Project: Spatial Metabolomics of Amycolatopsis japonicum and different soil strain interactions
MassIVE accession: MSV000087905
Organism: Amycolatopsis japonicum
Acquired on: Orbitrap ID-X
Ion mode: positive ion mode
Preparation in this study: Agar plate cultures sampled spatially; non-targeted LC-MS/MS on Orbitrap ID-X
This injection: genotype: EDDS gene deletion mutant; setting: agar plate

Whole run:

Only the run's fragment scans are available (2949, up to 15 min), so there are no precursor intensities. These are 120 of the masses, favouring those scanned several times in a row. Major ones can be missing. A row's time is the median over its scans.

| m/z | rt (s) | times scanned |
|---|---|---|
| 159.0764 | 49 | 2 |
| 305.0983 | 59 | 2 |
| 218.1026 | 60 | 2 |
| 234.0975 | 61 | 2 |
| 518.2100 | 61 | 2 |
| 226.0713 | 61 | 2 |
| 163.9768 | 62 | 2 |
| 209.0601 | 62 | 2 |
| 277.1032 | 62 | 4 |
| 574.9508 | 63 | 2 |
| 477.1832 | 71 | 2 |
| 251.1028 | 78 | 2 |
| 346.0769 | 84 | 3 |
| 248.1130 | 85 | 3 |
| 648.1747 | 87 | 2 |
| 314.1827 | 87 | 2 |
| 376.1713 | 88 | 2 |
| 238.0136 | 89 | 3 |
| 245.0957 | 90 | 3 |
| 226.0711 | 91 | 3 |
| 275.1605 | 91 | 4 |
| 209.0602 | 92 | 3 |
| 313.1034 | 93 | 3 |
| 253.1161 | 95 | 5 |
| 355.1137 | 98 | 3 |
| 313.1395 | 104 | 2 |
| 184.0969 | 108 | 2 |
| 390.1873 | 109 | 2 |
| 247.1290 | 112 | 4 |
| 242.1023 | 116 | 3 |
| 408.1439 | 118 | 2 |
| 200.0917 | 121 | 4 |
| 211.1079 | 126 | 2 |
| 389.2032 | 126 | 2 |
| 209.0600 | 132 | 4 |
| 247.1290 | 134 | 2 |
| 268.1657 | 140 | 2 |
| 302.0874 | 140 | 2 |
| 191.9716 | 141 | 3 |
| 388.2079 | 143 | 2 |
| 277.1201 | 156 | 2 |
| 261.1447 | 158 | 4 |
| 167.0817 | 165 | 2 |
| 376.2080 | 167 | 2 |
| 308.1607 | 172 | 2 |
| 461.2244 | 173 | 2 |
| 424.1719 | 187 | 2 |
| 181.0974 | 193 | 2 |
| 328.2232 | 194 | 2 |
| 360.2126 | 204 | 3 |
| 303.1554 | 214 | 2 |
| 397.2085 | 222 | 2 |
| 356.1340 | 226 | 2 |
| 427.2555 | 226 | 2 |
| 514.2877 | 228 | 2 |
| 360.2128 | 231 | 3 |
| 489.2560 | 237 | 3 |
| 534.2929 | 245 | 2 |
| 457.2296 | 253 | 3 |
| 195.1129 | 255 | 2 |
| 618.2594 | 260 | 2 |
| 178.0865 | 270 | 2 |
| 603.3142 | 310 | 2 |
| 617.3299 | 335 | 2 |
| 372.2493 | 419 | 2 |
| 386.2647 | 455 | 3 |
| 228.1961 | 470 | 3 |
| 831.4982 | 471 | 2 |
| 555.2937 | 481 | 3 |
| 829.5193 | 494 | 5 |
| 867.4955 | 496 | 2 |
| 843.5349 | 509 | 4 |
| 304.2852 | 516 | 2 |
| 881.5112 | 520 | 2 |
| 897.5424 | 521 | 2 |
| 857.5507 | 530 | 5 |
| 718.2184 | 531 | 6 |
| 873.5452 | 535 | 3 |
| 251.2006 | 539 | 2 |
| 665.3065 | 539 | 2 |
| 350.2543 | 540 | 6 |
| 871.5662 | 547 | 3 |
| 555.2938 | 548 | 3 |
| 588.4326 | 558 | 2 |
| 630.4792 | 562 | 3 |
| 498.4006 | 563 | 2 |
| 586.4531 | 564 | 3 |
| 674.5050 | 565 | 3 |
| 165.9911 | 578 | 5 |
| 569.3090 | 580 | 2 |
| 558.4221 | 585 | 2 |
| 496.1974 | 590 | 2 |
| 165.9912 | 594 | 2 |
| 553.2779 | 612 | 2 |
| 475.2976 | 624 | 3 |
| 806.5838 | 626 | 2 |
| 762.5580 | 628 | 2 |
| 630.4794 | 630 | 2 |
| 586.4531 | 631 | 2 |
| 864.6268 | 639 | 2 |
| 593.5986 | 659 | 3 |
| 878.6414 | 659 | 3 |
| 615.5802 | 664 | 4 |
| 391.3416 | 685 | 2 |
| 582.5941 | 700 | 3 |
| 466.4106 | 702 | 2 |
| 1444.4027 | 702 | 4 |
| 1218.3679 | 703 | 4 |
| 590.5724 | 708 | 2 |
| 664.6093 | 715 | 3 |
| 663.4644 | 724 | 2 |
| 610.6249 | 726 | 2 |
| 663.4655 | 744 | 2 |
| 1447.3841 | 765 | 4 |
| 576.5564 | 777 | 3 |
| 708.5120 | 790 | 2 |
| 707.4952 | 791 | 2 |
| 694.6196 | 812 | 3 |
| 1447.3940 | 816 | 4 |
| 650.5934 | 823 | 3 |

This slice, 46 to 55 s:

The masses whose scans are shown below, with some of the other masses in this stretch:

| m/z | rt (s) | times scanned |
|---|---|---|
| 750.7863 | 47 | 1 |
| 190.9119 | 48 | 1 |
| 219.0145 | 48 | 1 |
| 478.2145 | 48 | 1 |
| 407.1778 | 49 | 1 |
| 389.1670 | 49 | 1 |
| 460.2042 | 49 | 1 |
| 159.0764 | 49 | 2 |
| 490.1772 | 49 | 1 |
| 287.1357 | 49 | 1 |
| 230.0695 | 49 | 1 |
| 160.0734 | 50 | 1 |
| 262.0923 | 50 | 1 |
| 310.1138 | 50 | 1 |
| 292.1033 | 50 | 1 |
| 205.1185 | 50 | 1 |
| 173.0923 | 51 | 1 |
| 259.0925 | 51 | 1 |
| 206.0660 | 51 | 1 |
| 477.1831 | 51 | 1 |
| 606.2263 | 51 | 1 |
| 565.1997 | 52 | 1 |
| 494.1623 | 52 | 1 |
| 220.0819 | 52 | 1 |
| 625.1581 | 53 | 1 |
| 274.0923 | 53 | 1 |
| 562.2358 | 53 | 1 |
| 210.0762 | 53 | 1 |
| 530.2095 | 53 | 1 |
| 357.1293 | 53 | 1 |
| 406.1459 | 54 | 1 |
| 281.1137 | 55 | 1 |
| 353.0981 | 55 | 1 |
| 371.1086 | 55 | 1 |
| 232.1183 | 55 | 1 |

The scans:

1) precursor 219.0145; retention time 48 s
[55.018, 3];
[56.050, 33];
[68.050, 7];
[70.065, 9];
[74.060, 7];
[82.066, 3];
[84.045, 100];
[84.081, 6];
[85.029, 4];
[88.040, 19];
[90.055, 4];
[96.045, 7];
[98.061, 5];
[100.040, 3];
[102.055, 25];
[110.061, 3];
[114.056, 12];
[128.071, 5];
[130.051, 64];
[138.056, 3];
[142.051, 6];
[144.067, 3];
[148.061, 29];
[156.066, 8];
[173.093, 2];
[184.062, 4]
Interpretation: No confident formula. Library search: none.

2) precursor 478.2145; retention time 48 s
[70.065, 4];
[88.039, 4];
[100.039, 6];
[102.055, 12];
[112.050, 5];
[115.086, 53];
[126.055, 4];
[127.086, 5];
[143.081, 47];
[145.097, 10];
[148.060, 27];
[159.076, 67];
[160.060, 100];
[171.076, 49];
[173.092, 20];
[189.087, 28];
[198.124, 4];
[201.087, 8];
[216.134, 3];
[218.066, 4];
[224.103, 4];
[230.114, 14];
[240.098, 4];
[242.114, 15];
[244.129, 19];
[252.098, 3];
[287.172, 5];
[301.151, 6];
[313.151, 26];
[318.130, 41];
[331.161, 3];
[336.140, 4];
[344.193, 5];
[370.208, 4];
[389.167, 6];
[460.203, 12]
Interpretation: Likely formula C18H31N5O10 ([M+H]+, ion C18H32N5O10+). Confidence 0.81.
Fragment ions:
- 70.065 C4H8N+
- 88.039 C3H6NO2+
- 100.039 C4H6NO2+
- 102.055 C4H8NO2+
- 112.050 C4H6N3O+
- 115.086 C5H11N2O+
- 127.086 C6H11N2O+
- 143.081 C6H11N2O2+
- 145.097 C6H13N2O2+
- 148.060 C5H10NO4+
- 159.076 C6H11N2O3+
- 160.060 C6H10NO4+
- 171.076 C7H11N2O3+
- 173.092 C7H13N2O3+
- 189.087 C7H13N2O4+
- 198.124 C9H16N3O2+
- 201.087 C8H13N2O4+
- 224.103 C10H14N3O3+
- 230.114 C9H16N3O4+
- 242.114 C10H16N3O4+
- 244.129 C10H18N3O4+
- 287.172 C12H23N4O4+
- 301.151 C12H21N4O5+
- 313.151 C13H21N4O5+
- 318.130 C12H20N3O7+
- 336.140 C12H22N3O8+
- 344.193 C14H26N5O5+
- 389.167 C15H25N4O8+ (C3H7NO2 lost)
- 460.203 C18H30N5O9+ (H2O lost)

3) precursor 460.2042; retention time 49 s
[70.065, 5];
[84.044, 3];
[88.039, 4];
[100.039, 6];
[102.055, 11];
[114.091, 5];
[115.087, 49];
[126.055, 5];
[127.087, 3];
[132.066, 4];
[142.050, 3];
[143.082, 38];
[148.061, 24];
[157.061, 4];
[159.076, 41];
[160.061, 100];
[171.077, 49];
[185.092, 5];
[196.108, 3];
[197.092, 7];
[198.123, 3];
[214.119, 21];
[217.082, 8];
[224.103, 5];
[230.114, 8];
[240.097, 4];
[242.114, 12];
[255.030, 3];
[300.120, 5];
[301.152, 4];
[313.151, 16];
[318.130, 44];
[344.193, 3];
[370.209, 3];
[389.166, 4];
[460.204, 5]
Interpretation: Appears at about the same time as scan 2, and the two masses fit one molecule, C18H31N5O10, as [M+H]+ there and [M+H-H2O]+ here. So this ion is probably C18H30N5O9+.
Fragment ions:
- 70.065 C4H8N+
- 88.039 C3H6NO2+
- 100.039 C4H6NO2+
- 102.055 C4H8NO2+
- 114.091 C6H12NO+
- 115.087 C5H11N2O+
- 126.055 C6H8NO2+
- 143.082 C6H11N2O2+
- 148.061 C5H10NO4+
- 159.076 C6H11N2O3+
- 160.061 C6H10NO4+
- 171.077 C7H11N2O3+
- 185.092 C8H13N2O3+
- 197.092 C9H13N2O3+
- 214.119 C9H16N3O3+
- 217.082 C8H13N2O5+
- 224.103 C10H14N3O3+
- 230.114 C9H16N3O4+
- 242.114 C10H16N3O4+
- 318.130 C12H20N3O7+
- 389.166 C15H25N4O8+ (C3H5NO lost)
- 460.204 precursor

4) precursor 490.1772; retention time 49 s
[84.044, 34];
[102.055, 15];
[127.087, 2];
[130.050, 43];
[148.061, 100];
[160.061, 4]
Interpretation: Likely magnesium adduct ion: MgC17H30N4O11+. Confidence 0.56.

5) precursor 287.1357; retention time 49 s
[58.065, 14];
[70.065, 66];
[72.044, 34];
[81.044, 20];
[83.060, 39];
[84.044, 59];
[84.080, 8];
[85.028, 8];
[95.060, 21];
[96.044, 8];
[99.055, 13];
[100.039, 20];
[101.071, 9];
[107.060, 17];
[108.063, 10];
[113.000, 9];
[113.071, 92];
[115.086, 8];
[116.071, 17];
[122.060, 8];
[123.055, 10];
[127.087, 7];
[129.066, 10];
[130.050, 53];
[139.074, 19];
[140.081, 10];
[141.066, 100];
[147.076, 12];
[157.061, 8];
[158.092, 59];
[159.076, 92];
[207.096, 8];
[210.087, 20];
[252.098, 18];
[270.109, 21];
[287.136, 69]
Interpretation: Likely formula C11H18N4O5 ([M+H]+, ion C11H19N4O5+). Confidence 0.88.
Fragment ions:
- 58.065 C3H8N+
- 70.065 C4H8N+
- 72.044 C3H6NO+
- 81.044 C4H5N2+
- 83.060 C4H7N2+
- 84.044 C4H6NO+
- 84.080 C5H10N+
- 85.028 C4H5O2+
- 95.060 C5H7N2+
- 96.044 C5H6NO+
- 99.055 C4H7N2O+
- 100.039 C4H6NO2+
- 101.071 C4H9N2O+
- 107.060 C6H7N2+
- 113.071 C5H9N2O+
- 115.086 C5H11N2O+
- 116.071 C5H10NO2+
- 122.060 C7H8NO+
- 123.055 C6H7N2O+
- 127.087 C6H11N2O+
- 129.066 C5H9N2O2+
- 130.050 C5H8NO3+
- 139.074 C6H9N3O+•
- 140.081 C6H10N3O+
- 141.066 C6H9N2O2+
- 147.076 C5H11N2O3+
- 157.061 C6H9N2O3+
- 158.092 C6H12N3O2+
- 159.076 C6H11N2O3+
- 210.087 C9H12N3O3+ (C2H7NO2 lost)
- 252.098 C11H14N3O4+ (H2O + NH3 lost)
- 287.136 precursor

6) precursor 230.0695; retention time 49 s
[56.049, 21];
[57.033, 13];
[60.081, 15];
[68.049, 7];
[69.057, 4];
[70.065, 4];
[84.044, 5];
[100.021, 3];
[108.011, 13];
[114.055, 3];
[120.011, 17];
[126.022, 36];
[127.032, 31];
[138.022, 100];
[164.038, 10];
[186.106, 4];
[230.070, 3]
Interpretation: Tentatively TES, O=S(=O)(O)CCNC(CO)(CO)CO or a related isomer (C6H15NO6S, [M+H]+). Confidence 0.52. Likely class: Organic sulfonic acids and derivatives.
Fragment ions:
- 56.049 C3H6N+
- 57.033 C3H5O+
- 60.081 C3H10N+
- 68.049 C4H6N+
- 70.065 C4H8N+
- 84.044 C4H6NO+
- 108.011 C2H6NO2S+
- 120.011 C3H6NO2S+
- 126.022 C2H8NO3S+
- 138.022 C3H8NO3S+ (C3H8O3 lost)
- 164.038 C5H10NO3S+
- 230.070 precursor
Structure candidates for C6H15NO6S [M+H]+, most likely first:
- 0.41 TES, O=S(=O)(O)CCNC(CO)(CO)CO
- 0.59 none of these

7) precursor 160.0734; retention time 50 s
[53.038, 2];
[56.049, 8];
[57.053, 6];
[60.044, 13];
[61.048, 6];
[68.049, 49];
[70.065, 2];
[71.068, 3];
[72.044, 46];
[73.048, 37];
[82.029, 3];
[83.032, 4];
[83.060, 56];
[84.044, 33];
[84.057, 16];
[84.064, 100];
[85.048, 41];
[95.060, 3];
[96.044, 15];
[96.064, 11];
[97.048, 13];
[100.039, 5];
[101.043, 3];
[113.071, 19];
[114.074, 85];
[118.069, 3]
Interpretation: The ion is C8H11NNaO+. This ion alone may not settle the call. Some main peaks are unassigned, so the spectrum may be mixed.

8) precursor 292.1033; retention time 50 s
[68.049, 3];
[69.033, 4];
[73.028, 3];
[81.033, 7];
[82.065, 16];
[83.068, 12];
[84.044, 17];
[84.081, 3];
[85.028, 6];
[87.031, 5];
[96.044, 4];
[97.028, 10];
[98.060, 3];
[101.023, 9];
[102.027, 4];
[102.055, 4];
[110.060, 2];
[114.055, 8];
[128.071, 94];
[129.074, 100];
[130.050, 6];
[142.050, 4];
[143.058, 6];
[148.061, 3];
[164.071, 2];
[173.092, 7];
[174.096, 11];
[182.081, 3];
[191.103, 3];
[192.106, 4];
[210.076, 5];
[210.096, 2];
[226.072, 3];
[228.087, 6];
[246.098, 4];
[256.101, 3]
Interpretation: Tentative composition C11H18NO8+. This ion alone may not settle the call. Confidence 0.90.
Fragment ions:
- 69.033 C4H5O+
- 81.033 C5H5O+
- 82.065 C5H8N+
- 84.044 C4H6NO+
- 85.028 C4H5O2+
- 96.044 C5H6NO+
- 97.028 C5H5O2+
- 101.023 C4H5O3+
- 114.055 C5H8NO2+
- 128.071 C6H10NO2+
- 130.050 C5H8NO3+
- 210.076 C10H12NO4+
- 228.087 C10H14NO5+ (CH2O2 + H2O lost)

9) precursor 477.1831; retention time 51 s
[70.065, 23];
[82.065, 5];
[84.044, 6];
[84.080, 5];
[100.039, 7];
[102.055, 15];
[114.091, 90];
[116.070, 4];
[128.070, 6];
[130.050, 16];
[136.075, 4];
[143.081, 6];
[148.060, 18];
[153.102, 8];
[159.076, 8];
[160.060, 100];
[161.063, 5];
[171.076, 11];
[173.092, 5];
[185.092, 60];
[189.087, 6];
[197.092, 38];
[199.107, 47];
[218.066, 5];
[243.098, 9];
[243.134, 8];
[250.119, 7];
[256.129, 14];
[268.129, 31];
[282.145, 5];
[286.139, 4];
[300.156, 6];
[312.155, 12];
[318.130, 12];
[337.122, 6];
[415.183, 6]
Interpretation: Likely formula C18H28N4O11 ([M+H]+, ion C18H29N4O11+). A better scan would help confirm this. Confidence 0.72.
Fragment ions:
- 70.065 C4H8N+
- 82.065 C5H8N+
- 84.044 C4H6NO+
- 84.080 C5H10N+
- 100.039 C4H6NO2+
- 102.055 C4H8NO2+
- 114.091 C6H12NO+
- 116.070 C5H10NO2+
- 128.070 C6H10NO2+
- 130.050 C5H8NO3+
- 136.075 C8H10NO+
- 143.081 C6H11N2O2+
- 148.060 C5H10NO4+
- 153.102 C8H13N2O+
- 159.076 C6H11N2O3+
- 160.060 C6H10NO4+
- 171.076 C7H11N2O3+
- 173.092 C7H13N2O3+
- 185.092 C8H13N2O3+
- 189.087 C7H13N2O4+
- 197.092 C9H13N2O3+
- 199.107 C9H15N2O3+
- 218.066 C8H12NO6+
- 243.098 C10H15N2O5+
- 243.134 C11H19N2O4+
- 250.119 C12H16N3O3+
- 256.129 C11H18N3O4+
- 268.129 C12H18N3O4+
- 282.145 C13H20N3O4+
- 286.139 C12H20N3O5+
- 300.156 C13H22N3O5+
- 312.155 C14H22N3O5+
- 318.130 C12H20N3O7+
- 415.183 C17H27N4O8+ (CH2O3 lost)

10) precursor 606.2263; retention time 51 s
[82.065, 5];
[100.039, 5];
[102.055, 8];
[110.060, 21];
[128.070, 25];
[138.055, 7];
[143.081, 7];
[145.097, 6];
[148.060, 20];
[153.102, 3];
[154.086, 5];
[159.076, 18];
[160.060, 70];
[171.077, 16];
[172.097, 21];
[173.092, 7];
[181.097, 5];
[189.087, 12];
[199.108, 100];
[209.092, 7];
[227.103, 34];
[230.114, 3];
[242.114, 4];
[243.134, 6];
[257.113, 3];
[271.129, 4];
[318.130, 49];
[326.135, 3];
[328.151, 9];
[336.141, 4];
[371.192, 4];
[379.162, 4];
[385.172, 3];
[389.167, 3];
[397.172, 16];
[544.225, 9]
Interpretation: Small ions: 173.092 C7H13N2O3+, 172.097 C8H14NO3+, 171.077 C7H11N2O3+, 160.060 C6H10NO4+, 159.076 C6H11N2O3+, 148.060 C5H10NO4+, 145.097 C6H13N2O2+, 143.081 C6H11N2O2+, 138.055 C7H8NO2+, 128.070 C6H10NO2+, 110.060 C6H8NO+, 102.055 C4H8NO2+. No confident formula. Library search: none.

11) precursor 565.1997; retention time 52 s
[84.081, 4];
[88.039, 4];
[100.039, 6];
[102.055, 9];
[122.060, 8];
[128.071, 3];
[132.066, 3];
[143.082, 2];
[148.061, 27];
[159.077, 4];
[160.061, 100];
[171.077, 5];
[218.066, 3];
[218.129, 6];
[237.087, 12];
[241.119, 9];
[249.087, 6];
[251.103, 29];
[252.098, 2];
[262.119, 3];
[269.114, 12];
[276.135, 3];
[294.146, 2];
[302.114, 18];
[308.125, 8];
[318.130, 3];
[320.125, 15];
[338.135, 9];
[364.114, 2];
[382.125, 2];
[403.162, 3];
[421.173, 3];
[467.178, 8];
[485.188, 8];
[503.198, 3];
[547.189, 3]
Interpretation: Tentative composition C21H33N4O14+. Confidence 0.56.
Fragment ions:
- 84.081 C5H10N+
- 88.039 C3H6NO2+
- 100.039 C4H6NO2+
- 102.055 C4H8NO2+
- 122.060 C7H8NO+
- 148.061 C5H10NO4+
- 159.077 C6H11N2O3+
- 160.061 C6H10NO4+
- 171.077 C7H11N2O3+
- 218.129 C12H16N3O+
- 237.087 C11H13N2O4+
- 241.119 C11H17N2O4+
- 249.087 C12H13N2O4+
- 251.103 C12H15N2O4+
- 269.114 C12H17N2O5+
- 320.125 C15H18N3O5+
- 338.135 C15H20N3O6+
- 467.178 C20H27N4O9+
- 485.188 C20H29N4O10+ (CH4O4 lost)

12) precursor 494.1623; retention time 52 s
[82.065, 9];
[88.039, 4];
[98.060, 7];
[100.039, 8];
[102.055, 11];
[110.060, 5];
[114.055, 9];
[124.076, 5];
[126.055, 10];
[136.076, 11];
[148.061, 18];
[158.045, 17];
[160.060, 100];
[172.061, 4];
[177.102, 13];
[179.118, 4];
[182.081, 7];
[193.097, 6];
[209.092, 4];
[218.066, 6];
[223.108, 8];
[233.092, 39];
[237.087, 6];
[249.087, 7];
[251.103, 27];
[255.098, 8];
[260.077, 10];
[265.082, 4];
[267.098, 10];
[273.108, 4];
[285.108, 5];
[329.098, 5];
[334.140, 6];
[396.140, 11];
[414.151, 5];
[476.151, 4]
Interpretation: Tentative composition C18H28N3O13+. Confidence 0.59.
Fragment ions:
- 82.065 C5H8N+
- 88.039 C3H6NO2+
- 98.060 C5H8NO+
- 100.039 C4H6NO2+
- 102.055 C4H8NO2+
- 110.060 C6H8NO+
- 114.055 C5H8NO2+
- 124.076 C7H10NO+
- 126.055 C6H8NO2+
- 136.076 C8H10NO+
- 148.061 C5H10NO4+
- 158.045 C6H8NO4+
- 160.060 C6H10NO4+
- 177.102 C10H13N2O+
- 179.118 C10H15N2O+
- 182.081 C9H12NO3+
- 193.097 C10H13N2O2+
- 209.092 C10H13N2O3+
- 218.066 C8H12NO6+
- 223.108 C11H15N2O3+
- 233.092 C12H13N2O3+
- 237.087 C11H13N2O4+
- 249.087 C12H13N2O4+
- 251.103 C12H15N2O4+
- 255.098 C11H15N2O5+
- 260.077 C10H14NO7+
- 267.098 C12H15N2O5+
- 285.108 C12H17N2O6+
- 329.098 C13H17N2O8+
- 334.140 C16H20N3O5+
- 396.140 C17H22N3O8+
- 414.151 C17H24N3O9+ (CH4O4 lost)
- 476.151 C18H26N3O12+ (H2O lost)

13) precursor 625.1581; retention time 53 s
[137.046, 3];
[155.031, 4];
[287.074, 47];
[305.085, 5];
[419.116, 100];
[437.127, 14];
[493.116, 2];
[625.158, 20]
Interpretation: Likely formula C22H34O19 ([M+Na]+, ion C22H34NaO19+). Confidence 0.82. Likely class: Organooxygen compounds.
Fragment ions:
- 155.031 C5H8NaO4+
- 287.074 C10H16NaO8+
- 305.085 C10H18NaO9+
- 419.116 C15H24NaO12+
- 437.127 C15H26NaO13+
- 625.158 precursor
Structure candidates for C22H34O19 [M+Na]+, most likely first:
- 0.46 Ribocitrin, O=C(O)CCC(CC(=O)O)(OC1OC(CO)C(OC2OC(CO)C(O)C2OC2OC(CO)C(O)C2O)C1O)C(=O)O
- 0.18 O=C(O)CCC(CC(=O)O)(OC1OC(CO)C(OC2OC(CO)C(O)C2O)C1OC1OC(CO)C(O)C1O)C(=O)O
- 0.36 none of these

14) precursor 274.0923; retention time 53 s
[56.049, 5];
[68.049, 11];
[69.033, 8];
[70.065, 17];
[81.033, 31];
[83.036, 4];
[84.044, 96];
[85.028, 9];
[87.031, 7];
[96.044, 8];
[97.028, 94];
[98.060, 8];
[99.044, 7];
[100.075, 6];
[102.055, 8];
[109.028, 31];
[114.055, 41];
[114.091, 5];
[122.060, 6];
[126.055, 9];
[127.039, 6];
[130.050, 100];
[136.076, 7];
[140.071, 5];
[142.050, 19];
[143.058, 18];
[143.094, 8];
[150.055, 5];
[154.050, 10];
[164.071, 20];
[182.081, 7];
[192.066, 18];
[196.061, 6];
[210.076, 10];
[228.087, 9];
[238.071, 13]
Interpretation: The ion is C11H16NO7+. Confidence 0.96.
Fragment ions:
- 56.049 C3H6N+
- 68.049 C4H6N+
- 69.033 C4H5O+
- 70.065 C4H8N+
- 81.033 C5H5O+
- 84.044 C4H6NO+
- 85.028 C4H5O2+
- 96.044 C5H6NO+
- 97.028 C5H5O2+
- 98.060 C5H8NO+
- 99.044 C5H7O2+
- 100.075 C5H10NO+
- 102.055 C4H8NO2+
- 109.028 C6H5O2+
- 114.055 C5H8NO2+
- 114.091 C6H12NO+
- 122.060 C7H8NO+
- 126.055 C6H8NO2+
- 127.039 C6H7O3+
- 130.050 C5H8NO3+
- 136.076 C8H10NO+
- 140.071 C7H10NO2+
- 142.050 C6H8NO3+
- 150.055 C8H8NO2+
- 154.050 C7H8NO3+
- 164.071 C9H10NO2+
- 182.081 C9H12NO3+ (C2H4O4 lost)
- 192.066 C10H10NO3+
- 196.061 C9H10NO4+ (C2H6O3 lost)
- 210.076 C10H12NO4+ (CH2O2 + H2O lost)
- 228.087 C10H14NO5+ (CH2O2 lost)
- 238.071 C11H12NO5+ (2 H2O lost)
Structure candidates for C11H17NO8 [M+H-H2O]+, most likely first:
- 0.08 O=C(O)C1CCC(=O)N1CC1(O)OCC(O)C(O)C1O
- 0.04 N-Fructosyl pyroglutamate, O=C(O)C1CCC(=O)N1CC1(O)OC(CO)C(O)C1O
- 0.88 none of these

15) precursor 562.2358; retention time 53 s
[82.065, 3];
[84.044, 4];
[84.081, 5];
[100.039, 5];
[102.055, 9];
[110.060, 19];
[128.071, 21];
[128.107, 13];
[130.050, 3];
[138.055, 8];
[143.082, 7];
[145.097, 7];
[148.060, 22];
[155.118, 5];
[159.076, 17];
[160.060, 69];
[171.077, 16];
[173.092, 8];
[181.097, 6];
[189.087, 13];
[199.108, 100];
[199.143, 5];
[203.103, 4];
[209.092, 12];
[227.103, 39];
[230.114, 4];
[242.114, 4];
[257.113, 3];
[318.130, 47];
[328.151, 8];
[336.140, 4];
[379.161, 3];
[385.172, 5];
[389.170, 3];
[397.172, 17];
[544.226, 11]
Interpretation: Tentative composition C22H36N5O12+. Confidence 0.80.
Fragment ions:
- 84.081 C5H10N+
- 100.039 C4H6NO2+
- 102.055 C4H8NO2+
- 110.060 C6H8NO+
- 128.071 C6H10NO2+
- 128.107 C7H14NO+
- 138.055 C7H8NO2+
- 143.082 C6H11N2O2+
- 145.097 C6H13N2O2+
- 148.060 C5H10NO4+
- 155.118 C8H15N2O+
- 159.076 C6H11N2O3+
- 160.060 C6H10NO4+
- 171.077 C7H11N2O3+
- 173.092 C7H13N2O3+
- 181.097 C9H13N2O2+
- 189.087 C7H13N2O4+
- 199.108 C9H15N2O3+
- 199.143 C10H19N2O2+
- 209.092 C10H13N2O3+
- 227.103 C10H15N2O4+
- 318.130 C12H20N3O7+
- 385.172 C16H25N4O7+
- 397.172 C17H25N4O7+
- 544.226 C22H34N5O11+ (H2O lost)

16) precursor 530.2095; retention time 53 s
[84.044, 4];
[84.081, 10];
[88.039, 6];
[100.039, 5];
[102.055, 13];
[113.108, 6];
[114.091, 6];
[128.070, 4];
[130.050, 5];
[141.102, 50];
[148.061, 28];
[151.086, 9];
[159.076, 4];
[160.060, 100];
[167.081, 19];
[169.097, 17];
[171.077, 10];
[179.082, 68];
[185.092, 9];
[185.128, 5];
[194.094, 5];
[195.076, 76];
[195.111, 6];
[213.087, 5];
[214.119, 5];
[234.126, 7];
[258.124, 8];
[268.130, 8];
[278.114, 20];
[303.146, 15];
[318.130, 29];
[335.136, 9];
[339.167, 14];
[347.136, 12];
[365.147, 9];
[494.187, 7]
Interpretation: Tentative composition C21H32N5O11+. This ion alone may not settle the call. Confidence 0.79.
Fragment ions:
- 84.044 C4H6NO+
- 84.081 C5H10N+
- 88.039 C3H6NO2+
- 100.039 C4H6NO2+
- 102.055 C4H8NO2+
- 113.108 C6H13N2+
- 114.091 C6H12NO+
- 128.070 C6H10NO2+
- 130.050 C5H8NO3+
- 141.102 C7H13N2O+
- 151.086 C8H11N2O+
- 159.076 C6H11N2O3+
- 160.060 C6H10NO4+
- 167.081 C8H11N2O2+
- 169.097 C8H13N2O2+
- 171.077 C7H11N2O3+
- 179.082 C9H11N2O2+
- 185.092 C8H13N2O3+
- 185.128 C9H17N2O2+
- 195.076 C9H11N2O3+
- 213.087 C9H13N2O4+
- 214.119 C9H16N3O3+
- 258.124 C14H16N3O2+
- 268.130 C12H18N3O4+
- 339.167 C17H25NO6+•
- 494.187 C21H28N5O9+ (2 H2O lost)

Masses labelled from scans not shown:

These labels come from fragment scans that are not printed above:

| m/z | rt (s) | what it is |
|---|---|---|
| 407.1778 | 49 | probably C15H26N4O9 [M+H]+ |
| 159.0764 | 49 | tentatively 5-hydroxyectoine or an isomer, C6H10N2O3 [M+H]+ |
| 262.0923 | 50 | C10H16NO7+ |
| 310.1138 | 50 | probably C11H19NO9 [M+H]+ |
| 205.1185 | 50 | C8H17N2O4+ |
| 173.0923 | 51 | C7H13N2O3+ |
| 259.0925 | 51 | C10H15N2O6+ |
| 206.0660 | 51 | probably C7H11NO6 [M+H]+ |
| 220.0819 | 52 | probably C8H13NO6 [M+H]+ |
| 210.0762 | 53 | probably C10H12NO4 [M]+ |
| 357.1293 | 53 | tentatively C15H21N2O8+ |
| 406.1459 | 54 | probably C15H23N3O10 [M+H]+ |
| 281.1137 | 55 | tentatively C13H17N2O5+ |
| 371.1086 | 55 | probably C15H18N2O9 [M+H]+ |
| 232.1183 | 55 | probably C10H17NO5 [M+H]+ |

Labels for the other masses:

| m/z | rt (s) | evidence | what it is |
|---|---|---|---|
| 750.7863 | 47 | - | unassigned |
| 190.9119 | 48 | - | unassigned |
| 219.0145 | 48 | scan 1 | unassigned |
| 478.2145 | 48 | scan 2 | probably C18H31N5O10 [M+H]+ |
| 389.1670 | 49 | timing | probably [M+H-H2O]+ of the molecule that gives 407.1778 (C15H26N4O9) |
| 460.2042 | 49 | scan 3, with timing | probably [M+H-H2O]+ of the molecule that gives 478.2145 (C18H31N5O10) |
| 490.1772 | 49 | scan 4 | probably a magnesium adduct ion |
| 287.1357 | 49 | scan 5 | probably C11H18N4O5 [M+H]+ |
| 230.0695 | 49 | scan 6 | tentatively TES or an isomer, C6H15NO6S [M+H]+, usually a lab contaminant |
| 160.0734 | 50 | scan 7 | probably C8H11NNaO+ (the spectrum may be mixed) |
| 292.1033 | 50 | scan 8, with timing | probably [M+H-H2O]+ of the molecule that gives 310.1138 (C11H19NO9) |
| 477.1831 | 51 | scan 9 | probably C18H28N4O11 [M+H]+ |
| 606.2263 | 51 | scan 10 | unassigned |
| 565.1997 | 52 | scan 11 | tentatively C21H33N4O14+ |
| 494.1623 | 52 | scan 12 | tentatively C18H28N3O13+ |
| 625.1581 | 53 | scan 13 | probably C22H34O19 [M+Na]+ |
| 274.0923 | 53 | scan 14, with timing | probably [M+H-2H2O]+ of the molecule that gives 310.1138 (C11H19NO9) |
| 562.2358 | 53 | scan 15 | tentatively C22H36N5O12+ |
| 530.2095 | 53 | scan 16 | tentatively C21H32N5O11+ |
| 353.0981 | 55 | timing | probably [M+H-H2O]+ of the molecule that gives 371.1086 (C15H18N2O9) |

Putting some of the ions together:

- At 48 s, 2 masses probably come from one molecule, C18H31N5O10: 478.2145 [M+H]+ and 460.2042 [M+H-H2O]+.
- At 49 s, 2 masses probably come from one molecule, C15H26N4O9: 407.1778 [M+H]+ and 389.1670 [M+H-H2O]+.
- At 50 s, 3 masses probably come from one molecule, C11H19NO9: 310.1138 [M+H]+, 292.1033 [M+H-H2O]+ and 274.0923 [M+H-2H2O]+.
- At 55 s, 2 masses probably come from one molecule, C15H18N2O9: 371.1086 [M+H]+ and 353.0981 [M+H-H2O]+.